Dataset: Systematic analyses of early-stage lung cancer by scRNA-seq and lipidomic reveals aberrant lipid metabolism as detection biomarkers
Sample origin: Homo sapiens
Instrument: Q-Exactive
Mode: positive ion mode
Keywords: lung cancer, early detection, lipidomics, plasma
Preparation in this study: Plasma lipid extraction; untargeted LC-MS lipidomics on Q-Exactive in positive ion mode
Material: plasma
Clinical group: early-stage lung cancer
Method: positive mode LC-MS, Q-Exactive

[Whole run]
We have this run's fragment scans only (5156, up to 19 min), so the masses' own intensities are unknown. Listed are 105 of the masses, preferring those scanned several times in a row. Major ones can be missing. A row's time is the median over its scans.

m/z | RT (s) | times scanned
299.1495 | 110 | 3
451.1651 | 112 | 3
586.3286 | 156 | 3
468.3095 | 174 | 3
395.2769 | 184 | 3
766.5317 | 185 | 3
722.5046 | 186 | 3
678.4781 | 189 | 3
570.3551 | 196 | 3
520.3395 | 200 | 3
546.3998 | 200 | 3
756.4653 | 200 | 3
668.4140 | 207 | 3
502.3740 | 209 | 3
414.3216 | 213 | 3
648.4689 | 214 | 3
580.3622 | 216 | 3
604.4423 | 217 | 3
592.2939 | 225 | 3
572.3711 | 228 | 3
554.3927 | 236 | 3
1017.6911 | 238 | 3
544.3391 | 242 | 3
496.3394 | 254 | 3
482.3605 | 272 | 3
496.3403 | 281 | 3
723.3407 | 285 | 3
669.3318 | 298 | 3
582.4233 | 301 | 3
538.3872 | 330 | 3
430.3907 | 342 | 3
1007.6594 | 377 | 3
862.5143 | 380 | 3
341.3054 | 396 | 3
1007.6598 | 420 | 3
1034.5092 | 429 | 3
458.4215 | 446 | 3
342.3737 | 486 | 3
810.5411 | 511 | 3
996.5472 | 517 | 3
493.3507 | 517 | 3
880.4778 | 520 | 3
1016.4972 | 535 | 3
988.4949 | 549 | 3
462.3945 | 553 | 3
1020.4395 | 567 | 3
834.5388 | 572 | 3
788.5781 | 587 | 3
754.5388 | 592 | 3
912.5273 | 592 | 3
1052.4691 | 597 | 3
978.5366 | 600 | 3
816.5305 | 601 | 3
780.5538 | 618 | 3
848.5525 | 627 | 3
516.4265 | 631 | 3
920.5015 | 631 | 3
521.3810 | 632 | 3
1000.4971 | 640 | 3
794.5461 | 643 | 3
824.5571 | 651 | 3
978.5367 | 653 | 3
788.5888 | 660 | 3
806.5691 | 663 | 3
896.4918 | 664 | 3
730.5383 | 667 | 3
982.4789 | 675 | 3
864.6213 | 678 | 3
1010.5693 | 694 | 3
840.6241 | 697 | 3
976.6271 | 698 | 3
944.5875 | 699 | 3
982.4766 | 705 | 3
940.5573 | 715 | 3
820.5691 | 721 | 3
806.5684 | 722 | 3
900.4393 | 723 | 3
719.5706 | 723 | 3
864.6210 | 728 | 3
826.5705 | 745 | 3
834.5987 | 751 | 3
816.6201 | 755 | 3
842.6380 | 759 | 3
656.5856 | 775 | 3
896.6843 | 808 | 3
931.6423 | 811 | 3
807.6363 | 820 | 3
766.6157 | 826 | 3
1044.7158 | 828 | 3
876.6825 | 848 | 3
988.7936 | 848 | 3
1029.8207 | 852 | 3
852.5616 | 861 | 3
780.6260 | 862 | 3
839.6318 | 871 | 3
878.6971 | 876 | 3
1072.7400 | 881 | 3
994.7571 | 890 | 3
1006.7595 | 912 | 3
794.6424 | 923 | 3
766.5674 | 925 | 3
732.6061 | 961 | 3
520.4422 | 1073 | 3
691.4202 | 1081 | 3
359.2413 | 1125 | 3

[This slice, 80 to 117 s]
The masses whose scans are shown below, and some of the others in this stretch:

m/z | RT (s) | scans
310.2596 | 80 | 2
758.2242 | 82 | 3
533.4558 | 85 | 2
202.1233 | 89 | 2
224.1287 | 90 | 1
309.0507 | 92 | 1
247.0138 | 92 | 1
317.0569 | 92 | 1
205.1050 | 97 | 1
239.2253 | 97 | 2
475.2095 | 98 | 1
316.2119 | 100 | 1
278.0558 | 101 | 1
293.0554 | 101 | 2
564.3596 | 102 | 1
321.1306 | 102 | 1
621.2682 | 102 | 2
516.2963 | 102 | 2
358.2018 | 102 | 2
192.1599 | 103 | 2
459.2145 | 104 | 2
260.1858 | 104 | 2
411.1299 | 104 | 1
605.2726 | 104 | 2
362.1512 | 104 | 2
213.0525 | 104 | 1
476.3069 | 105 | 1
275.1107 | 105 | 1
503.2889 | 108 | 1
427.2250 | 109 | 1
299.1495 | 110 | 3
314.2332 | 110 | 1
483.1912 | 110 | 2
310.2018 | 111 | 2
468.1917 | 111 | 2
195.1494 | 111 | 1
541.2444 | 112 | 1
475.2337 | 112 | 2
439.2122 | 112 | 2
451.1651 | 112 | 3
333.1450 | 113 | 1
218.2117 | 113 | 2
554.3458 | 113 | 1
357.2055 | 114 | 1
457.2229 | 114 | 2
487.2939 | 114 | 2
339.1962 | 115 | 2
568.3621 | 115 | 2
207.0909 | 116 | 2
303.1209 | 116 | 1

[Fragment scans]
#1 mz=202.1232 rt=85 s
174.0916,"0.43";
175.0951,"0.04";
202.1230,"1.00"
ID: Tentatively 6-ethoxy-2,4-dimethylquinoline, CCOc1ccc2nc(C)cc(C)c2c1 (C13H15NO, [M+H]+). (p = 0.66).
Peaks:
202.1230 C13H16NO+ precursor
174.0916 C11H12NO+
Structure candidates for C13H15NO [M+H]+, most likely first:
6-ethoxy-2,4-dimethylquinoline, CCOc1ccc2nc(C)cc(C)c2c1: 0.66
something else: 0.34

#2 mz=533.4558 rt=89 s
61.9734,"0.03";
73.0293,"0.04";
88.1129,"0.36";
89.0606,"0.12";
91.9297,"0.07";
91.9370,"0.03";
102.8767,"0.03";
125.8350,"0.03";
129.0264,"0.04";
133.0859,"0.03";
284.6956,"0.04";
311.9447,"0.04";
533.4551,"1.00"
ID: Composition C32H62NaO4+; not identified further. This ion alone may not settle the call.

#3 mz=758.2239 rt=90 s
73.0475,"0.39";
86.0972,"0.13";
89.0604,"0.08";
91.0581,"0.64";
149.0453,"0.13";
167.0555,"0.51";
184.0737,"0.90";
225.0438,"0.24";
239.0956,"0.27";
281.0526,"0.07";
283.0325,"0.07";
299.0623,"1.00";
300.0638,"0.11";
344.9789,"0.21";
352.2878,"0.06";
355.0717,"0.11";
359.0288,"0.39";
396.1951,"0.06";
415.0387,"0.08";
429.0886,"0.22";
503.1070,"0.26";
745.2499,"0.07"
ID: Likely siloxane background ion. (p = 0.95)

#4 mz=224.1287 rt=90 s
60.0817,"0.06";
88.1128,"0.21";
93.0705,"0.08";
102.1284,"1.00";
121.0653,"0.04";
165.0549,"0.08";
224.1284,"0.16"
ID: Composition C12H18NO3+; not identified further. This scan alone may not settle the call.

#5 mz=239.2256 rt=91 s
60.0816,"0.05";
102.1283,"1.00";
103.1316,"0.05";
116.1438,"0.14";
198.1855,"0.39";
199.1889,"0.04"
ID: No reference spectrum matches. No formula scored well. By mass alone: 102.1283 C6H16N+.

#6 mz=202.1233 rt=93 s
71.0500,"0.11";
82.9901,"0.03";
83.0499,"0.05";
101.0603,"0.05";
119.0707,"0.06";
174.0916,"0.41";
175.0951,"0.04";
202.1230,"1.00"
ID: C13H16NO+; most likely C13H15NO as [M+H]+. No structure assigned. (p = 0.74).
Peaks:
202.1230 C13H16NO+ precursor
174.0916 C11H12NO+
83.0499 C5H7O+
71.0500 C4H7O+
Structure candidates for C13H15NO [M+H]+, most likely first:
6-ethoxy-2,4-dimethylquinoline, CCOc1ccc2nc(C)cc(C)c2c1: 0.39
6-ethoxy-2,3-dimethylquinoline, CCOc1ccc2nc(C)c(C)cc2c1: 0.03
something else: 0.58

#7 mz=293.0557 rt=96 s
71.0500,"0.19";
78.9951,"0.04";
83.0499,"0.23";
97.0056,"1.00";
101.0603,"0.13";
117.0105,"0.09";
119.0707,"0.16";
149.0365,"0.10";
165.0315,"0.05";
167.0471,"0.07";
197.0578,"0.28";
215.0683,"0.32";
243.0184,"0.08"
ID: C7H19O8P2+; most likely C7H18O8P2 as [M+H]+. No structure assigned. This scan alone may not settle the call. (p = 0.87).
Peaks:
243.0184 C6H13O6P2+
197.0578 C6H14O5P+
167.0471 C5H12O4P+
165.0315 C5H10O4P+
149.0365 C5H10O3P+
119.0707 C5H11O3+
101.0603 C5H9O2+
97.0056 CH6O3P+
83.0499 C5H7O+
71.0500 C4H7O+
Structure candidates for C7H18O8P2 [M+H]+, most likely first:
CP(=O)(O)OCC(CO)(CO)COP(C)(=O)O: 0.37
something else: 0.63

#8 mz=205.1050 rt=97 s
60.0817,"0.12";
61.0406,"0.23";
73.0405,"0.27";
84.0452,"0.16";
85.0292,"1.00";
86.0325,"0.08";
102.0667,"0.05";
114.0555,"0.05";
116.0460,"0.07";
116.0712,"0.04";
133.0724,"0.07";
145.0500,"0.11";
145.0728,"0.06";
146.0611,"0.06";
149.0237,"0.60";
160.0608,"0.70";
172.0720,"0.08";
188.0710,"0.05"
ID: C5H13N6O3+; most likely C5H12N6O3 as [M+H]+. No structure assigned. This scan alone may not settle the call. (p = 0.91).
Peaks:
145.0728 C4H9N4O2+
116.0460 C3H6N3O2+
102.0667 C3H8N3O+
73.0405 C2H5N2O+
Structure candidates for C5H12N6O3 [M+H]+, most likely first:
Dimethylene triurea, NC(=O)NCNC(=O)NCNC(N)=O: 0.18
NC(=O)NCN(CNC(N)=O)C(N)=O (in silico): 0.07
something else: 0.75

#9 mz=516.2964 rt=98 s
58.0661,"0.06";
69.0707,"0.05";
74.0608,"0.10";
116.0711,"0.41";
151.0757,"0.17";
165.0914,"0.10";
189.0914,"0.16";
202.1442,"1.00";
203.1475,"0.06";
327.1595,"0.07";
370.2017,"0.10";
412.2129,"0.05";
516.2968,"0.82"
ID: Likely COc1ccc(CC2c3cc(OC)c(OC)cc3CC[N+]2(C)CCC(=O)OCCCCCO)cc1OC (C29H42NO7, [M]+). (p = 0.77). Class: Isoquinolines and derivatives.
Peaks:
516.2968 C29H42NO7+ precursor
412.2129 C24H30NO5+
370.2017 C22H28NO4+
327.1595 C20H23O4+
202.1442 C10H20NO3+
189.0914 C12H13O2+
165.0914 C10H13O2+
151.0757 C9H11O2+ (*Cc1ccc(OC)c(OC)c1)
116.0711 C5H10NO2+
74.0608 C3H8NO+
69.0707 C5H9+
58.0661 C3H8N+
Structure candidates for C29H42NO7 [M]+, most likely first:
COc1ccc(CC2c3cc(OC)c(OC)cc3CC[N+]2(C)CCC(=O)OCCCCCO)cc1OC: 0.77
something else: 0.23

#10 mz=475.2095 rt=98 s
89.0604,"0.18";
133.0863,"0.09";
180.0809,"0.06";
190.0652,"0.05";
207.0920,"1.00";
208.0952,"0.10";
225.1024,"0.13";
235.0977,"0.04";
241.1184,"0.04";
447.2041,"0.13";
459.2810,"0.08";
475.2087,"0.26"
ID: C25H27N6O4+; most likely C25H26N6O4 as [M+H]+. No structure assigned. (p = 0.86).
Peaks:
475.2087 C25H27N6O4+ precursor
207.0920 C14H11N2+
190.0652 C14H8N+
180.0809 C13H10N+
Structure candidates for C25H26N6O4 [M+H]+, most likely first:
O=C(O)CCCC1=NC2(CCC(O)C2)C(=O)N1Cc1ccc(-c2ccccc2-c2nn[nH]n2)cc1: 0.27
something else: 0.73

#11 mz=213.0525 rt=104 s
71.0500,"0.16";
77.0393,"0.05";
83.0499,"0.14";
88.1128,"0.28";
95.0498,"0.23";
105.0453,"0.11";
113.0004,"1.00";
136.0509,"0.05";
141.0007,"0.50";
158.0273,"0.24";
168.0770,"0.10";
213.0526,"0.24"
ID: C6H14O6P+; most likely C6H13O6P as [M+H]+. No structure assigned. (p = 0.82).
Peaks:
213.0526 C6H14O6P+ precursor
113.0004 CH6O4P+
95.0498 C6H7O+
83.0499 C5H7O+
77.0393 C6H5+
71.0500 C4H7O+
Structure candidates for C6H13O6P [M+H]+, most likely first:
COP(=O)(O)OC1CCOC1CO: 0.18
COP1(=O)OCC(CO)(CO)CO1 (in silico): 0.07
(3-hydroxyoxolan-2-yl)methyl methyl hydrogen phosphate, COP(=O)(O)OCC1OCCC1O: 0.06
something else: 0.69

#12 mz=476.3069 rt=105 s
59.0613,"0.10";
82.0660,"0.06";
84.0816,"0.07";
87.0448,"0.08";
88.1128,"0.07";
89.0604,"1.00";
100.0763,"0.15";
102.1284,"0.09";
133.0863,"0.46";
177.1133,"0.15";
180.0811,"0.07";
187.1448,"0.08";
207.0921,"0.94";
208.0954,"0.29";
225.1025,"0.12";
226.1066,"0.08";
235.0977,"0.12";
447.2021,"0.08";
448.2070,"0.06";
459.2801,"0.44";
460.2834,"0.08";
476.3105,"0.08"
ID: Likely decaethylene glycol, OCCOCCOCCOCCOCCOCCOCCOCCOCCOCCO (C20H42O11, [M+NH4]+). (p = 0.85).
Peaks:
476.3105 C20H46NO11+ precursor
459.2801 C20H43O11+
235.0977 C13H15O4+
225.1025 C11H15NO4+•
180.0811 C13H10N+
177.1133 C8H17O4+ (*CCOCCOCCOCCO)
133.0863 C6H13O3+ (*CCOCCOCCO)
89.0604 C4H9O2+ (*CCOCCO)
87.0448 C4H7O2+
Structure candidates for C20H42O11 [M+NH4]+, most likely first:
decaethylene glycol, OCCOCCOCCOCCOCCOCCOCCOCCOCCOCCO: 0.85
something else: 0.15

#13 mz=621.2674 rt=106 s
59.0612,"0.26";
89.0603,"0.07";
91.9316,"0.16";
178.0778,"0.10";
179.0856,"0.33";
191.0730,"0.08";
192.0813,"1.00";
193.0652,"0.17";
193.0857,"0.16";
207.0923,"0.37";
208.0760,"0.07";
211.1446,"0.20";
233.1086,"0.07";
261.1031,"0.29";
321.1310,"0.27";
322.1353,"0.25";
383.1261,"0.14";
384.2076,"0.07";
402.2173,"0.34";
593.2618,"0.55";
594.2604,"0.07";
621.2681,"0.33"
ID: C31H37N6O8+; most likely C31H36N6O8 as [M+H]+. No structure assigned. (p = 0.76).
Peaks:
621.2681 C31H37N6O8+ precursor
594.2604 C30H36N5O8+
261.1031 C17H13N2O+
233.1086 C16H13N2+
211.1446 C11H19N2O2+
208.0760 C14H10NO+
207.0923 C14H11N2+
193.0652 C14H9O+
192.0813 C14H10N+
179.0856 C14H11+
178.0778 C14H10+•
59.0612 C2H7N2+
Structure candidates for C31H36N6O8 [M+H]+, most likely first:
O=C(O)C1OC(n2nnc(-c3ccccc3-c3ccc(CN4C(=O)C5(CCCC5)N=C4CCCCO)cc3)n2)C(O)C(O)C1O (in silico): 0.13
CCCCC1=NC2(CCCC2)C(=O)N1Cc1ccc(-c2ccccc2-c2nnnn2OC2OC(C(=O)O)C(O)C(O)C2O)cc1: 0.05
something else: 0.82

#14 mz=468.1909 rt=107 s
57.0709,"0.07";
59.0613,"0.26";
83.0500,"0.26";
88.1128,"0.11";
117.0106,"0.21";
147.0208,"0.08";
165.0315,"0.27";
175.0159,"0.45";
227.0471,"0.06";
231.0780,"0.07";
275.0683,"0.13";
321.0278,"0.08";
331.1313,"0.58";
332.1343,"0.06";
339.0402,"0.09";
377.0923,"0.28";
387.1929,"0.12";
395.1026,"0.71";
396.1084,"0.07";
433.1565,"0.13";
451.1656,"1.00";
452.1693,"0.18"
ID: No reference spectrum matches. No formula scored well. Losses from the precursor: NH3 to 451.1656, H2O + NH3 to 433.1565. By mass alone: 88.1128 C5H14N+, 59.0613 C2H7N2+, 57.0709 C4H9+.

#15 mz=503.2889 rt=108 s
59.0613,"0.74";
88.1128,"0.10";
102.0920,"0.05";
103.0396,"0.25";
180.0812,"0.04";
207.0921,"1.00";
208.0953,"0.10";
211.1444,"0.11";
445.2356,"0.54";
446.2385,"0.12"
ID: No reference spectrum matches. No formula scored well. By mass alone: 103.0396 C4H7O3+, 88.1128 C5H14N+, 59.0613 C2H7N2+.

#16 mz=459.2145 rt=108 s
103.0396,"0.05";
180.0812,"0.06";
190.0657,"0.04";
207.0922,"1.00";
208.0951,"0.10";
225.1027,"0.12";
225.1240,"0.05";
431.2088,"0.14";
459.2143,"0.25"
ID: Tentatively CCCCc1nc(C)c(CC(=O)O)c(=O)n1Cc1ccc(-c2ccccc2-c2nn[nH]n2)cc1 (C25H26N6O3, [M+H]+). (p = 0.54). Class: Benzene and substituted derivatives.
Peaks:
459.2143 C25H27N6O3+ precursor
225.1240 C11H17N2O3+
225.1027 C14H13N2O+
207.0922 C14H11N2+
190.0657 C14H8N+
180.0812 C13H10N+
103.0396 C4H7O3+
Structure candidates for C25H26N6O3 [M+H]+, most likely first:
CCCCc1nc(C)c(CC(=O)O)c(=O)n1Cc1ccc(-c2ccccc2-c2nn[nH]n2)cc1: 0.54
CC(O)CCC1=NC2(CCC(=O)C2)C(=O)N1Cc1ccc(-c2ccccc2-c2nn[nH]n2)cc1 (in silico): 0.03
something else: 0.43

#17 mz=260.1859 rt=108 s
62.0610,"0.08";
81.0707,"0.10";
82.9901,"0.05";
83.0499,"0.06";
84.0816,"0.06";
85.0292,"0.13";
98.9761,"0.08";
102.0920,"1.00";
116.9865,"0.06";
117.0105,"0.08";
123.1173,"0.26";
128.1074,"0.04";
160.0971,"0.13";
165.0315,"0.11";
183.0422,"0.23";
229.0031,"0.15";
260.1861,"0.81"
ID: Best ion formula, uncertain: C13H26NO4+. (p = 0.53).
Peaks:
260.1861 C13H26NO4+ precursor
160.0971 C7H14NO3+
128.1074 C7H14NO+
123.1173 C9H15+
102.0920 C5H12NO+
85.0292 C4H5O2+
84.0816 C5H10N+
83.0499 C5H7O+
81.0707 C6H9+
62.0610 C2H8NO+

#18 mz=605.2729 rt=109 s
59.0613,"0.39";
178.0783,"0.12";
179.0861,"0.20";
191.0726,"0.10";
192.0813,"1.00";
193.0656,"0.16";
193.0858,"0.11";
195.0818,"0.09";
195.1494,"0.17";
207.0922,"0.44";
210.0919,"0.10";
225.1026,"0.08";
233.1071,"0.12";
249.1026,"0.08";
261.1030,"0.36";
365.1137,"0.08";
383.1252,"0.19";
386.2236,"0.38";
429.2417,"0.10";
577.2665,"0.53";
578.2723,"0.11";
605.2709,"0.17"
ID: Tentatively CCCCC1=NC2(CCCC2)C(=O)N1Cc1ccc(-c2ccccc2-c2nnn(C3OC(C(=O)O)C(O)C(O)C3O)n2)cc1 (C31H36N6O7, [M+H]+). (p = 0.67).
Peaks:
605.2709 C31H37N6O7+ precursor
429.2417 C25H29N6O+
261.1030 C17H13N2O+
249.1026 C16H13N2O+
233.1071 C16H13N2+
225.1026 C14H13N2O+
210.0919 C14H12NO+
207.0922 C14H11N2+
195.1494 C11H19N2O+
195.0818 C14H11O+
193.0656 C14H9O+
192.0813 C14H10N+
191.0726 C11H11O3+
179.0861 C14H11+
178.0783 C14H10+•
59.0613 C2H7N2+
Structure candidates for C31H36N6O7 [M+H]+, most likely first:
CCCCC1=NC2(CCCC2)C(=O)N1Cc1ccc(-c2ccccc2-c2nnn(C3OC(C(=O)O)C(O)C(O)C3O)n2)cc1: 0.67
something else: 0.33

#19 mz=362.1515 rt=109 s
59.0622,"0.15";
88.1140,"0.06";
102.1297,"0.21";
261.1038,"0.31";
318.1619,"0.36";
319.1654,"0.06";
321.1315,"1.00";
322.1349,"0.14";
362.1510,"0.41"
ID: Composition C18H21FN3O4+; not identified further. This scan alone may not settle the call. Much of the strong signal is not assigned to this ion.

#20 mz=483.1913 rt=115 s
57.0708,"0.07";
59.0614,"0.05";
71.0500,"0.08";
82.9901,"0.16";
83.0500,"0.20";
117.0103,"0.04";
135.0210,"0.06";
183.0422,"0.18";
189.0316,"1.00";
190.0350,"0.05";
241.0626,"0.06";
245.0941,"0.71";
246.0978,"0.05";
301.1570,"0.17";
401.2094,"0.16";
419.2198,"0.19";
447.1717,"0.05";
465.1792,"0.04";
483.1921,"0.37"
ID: Likely metal adduct ion. (p = 0.58)

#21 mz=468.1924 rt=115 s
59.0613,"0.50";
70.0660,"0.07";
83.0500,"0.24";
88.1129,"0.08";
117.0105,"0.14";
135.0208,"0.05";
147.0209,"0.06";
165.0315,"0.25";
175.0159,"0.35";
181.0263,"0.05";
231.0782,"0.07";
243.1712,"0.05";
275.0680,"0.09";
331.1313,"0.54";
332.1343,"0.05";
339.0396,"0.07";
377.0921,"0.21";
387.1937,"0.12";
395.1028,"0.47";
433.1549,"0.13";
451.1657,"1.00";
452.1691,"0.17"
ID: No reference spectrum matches. Formula candidates: C20H30N5O6S+ 0.16; C21H31N3O7P+ 0.10. By mass alone: 88.1129 C5H14N+, 70.0660 C4H8N+, 59.0613 C2H7N2+.

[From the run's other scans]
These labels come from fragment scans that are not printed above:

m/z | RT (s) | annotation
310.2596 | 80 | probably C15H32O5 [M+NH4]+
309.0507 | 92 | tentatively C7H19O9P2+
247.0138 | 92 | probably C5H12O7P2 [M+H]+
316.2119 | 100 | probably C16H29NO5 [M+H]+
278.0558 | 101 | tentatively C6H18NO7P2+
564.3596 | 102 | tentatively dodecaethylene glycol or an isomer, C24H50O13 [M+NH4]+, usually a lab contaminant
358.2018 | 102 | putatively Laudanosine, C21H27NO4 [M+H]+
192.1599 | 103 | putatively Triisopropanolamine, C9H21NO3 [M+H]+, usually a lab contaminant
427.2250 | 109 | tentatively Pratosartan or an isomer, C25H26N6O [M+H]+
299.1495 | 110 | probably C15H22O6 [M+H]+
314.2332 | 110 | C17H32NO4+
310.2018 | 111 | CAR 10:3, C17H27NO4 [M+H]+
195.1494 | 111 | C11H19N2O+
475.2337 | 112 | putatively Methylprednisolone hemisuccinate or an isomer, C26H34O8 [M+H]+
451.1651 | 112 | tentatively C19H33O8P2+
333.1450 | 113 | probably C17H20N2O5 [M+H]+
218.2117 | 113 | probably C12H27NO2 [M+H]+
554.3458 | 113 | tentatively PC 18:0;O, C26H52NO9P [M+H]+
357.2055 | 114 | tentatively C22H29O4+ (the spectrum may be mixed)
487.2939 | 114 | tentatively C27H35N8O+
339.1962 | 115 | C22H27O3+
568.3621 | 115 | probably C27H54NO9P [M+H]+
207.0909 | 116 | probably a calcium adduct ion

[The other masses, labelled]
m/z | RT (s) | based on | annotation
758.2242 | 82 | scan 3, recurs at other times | probably a siloxane background ion (perhaps background, or a peak's tail)
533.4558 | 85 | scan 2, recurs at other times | probably C32H62NaO4+ (perhaps background, or a peak's tail)
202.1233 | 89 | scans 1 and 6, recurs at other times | tentatively 6-ethoxy-2,4-dimethylquinoline, C13H15NO [M+H]+ (perhaps background, or a peak's tail)
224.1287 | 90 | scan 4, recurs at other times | probably C12H18NO3+ (perhaps background, or a peak's tail)
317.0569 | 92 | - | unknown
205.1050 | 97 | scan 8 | probably C5H12N6O3 [M+H]+
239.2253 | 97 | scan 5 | unknown
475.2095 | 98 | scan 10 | probably C25H26N6O4 [M+H]+
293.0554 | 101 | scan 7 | probably C7H18O8P2 [M+H]+
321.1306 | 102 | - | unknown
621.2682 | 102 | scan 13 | probably C31H36N6O8 [M+H]+
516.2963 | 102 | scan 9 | likely COc1ccc(CC2c3cc(OC)c(OC)cc3CC[N+]2(C)CCC(=O)OCCCCCO)cc1OC, C29H42NO7 [M]+
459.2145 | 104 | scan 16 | tentatively CCCCc1nc(C)c(CC(=O)O)c(=O)n1Cc1ccc(-c2ccccc2-c2nn[nH]n2)cc1, C25H26N6O3 [M+H]+
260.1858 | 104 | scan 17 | tentatively C13H26NO4+
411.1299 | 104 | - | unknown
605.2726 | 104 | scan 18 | tentatively CCCCC1=NC2(CCCC2)C(=O)N1Cc1ccc(-c2ccccc2-c2nnn(C3OC(C(=O)O)C(O)C(O)C3O)n2)cc1, C31H36N6O7 [M+H]+
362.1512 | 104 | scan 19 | probably C18H21FN3O4+ (the spectrum may be mixed)
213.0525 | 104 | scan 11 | probably C6H13O6P [M+H]+
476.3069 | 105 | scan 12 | likely decaethylene glycol, C20H42O11 [M+NH4]+, usually a lab contaminant
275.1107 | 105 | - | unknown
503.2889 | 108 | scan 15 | unknown
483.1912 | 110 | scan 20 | probably a metal adduct ion
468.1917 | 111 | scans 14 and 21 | unknown
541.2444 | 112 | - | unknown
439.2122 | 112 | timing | probably [M+H-2H2O]+ of the molecule that gives 475.2337 (putatively Methylprednisolone hemisuccinate or an isomer)
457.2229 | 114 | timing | probably [M+H-H2O]+ of the molecule that gives 475.2337 (putatively Methylprednisolone hemisuccinate or an isomer)
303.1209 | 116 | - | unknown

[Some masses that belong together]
- At 112 s, 3 masses probably come from one molecule, putatively Methylprednisolone hemisuccinate or an isomer (C26H34O8): 475.2337 [M+H]+, 457.2229 [M+H-H2O]+ and 439.2122 [M+H-2H2O]+.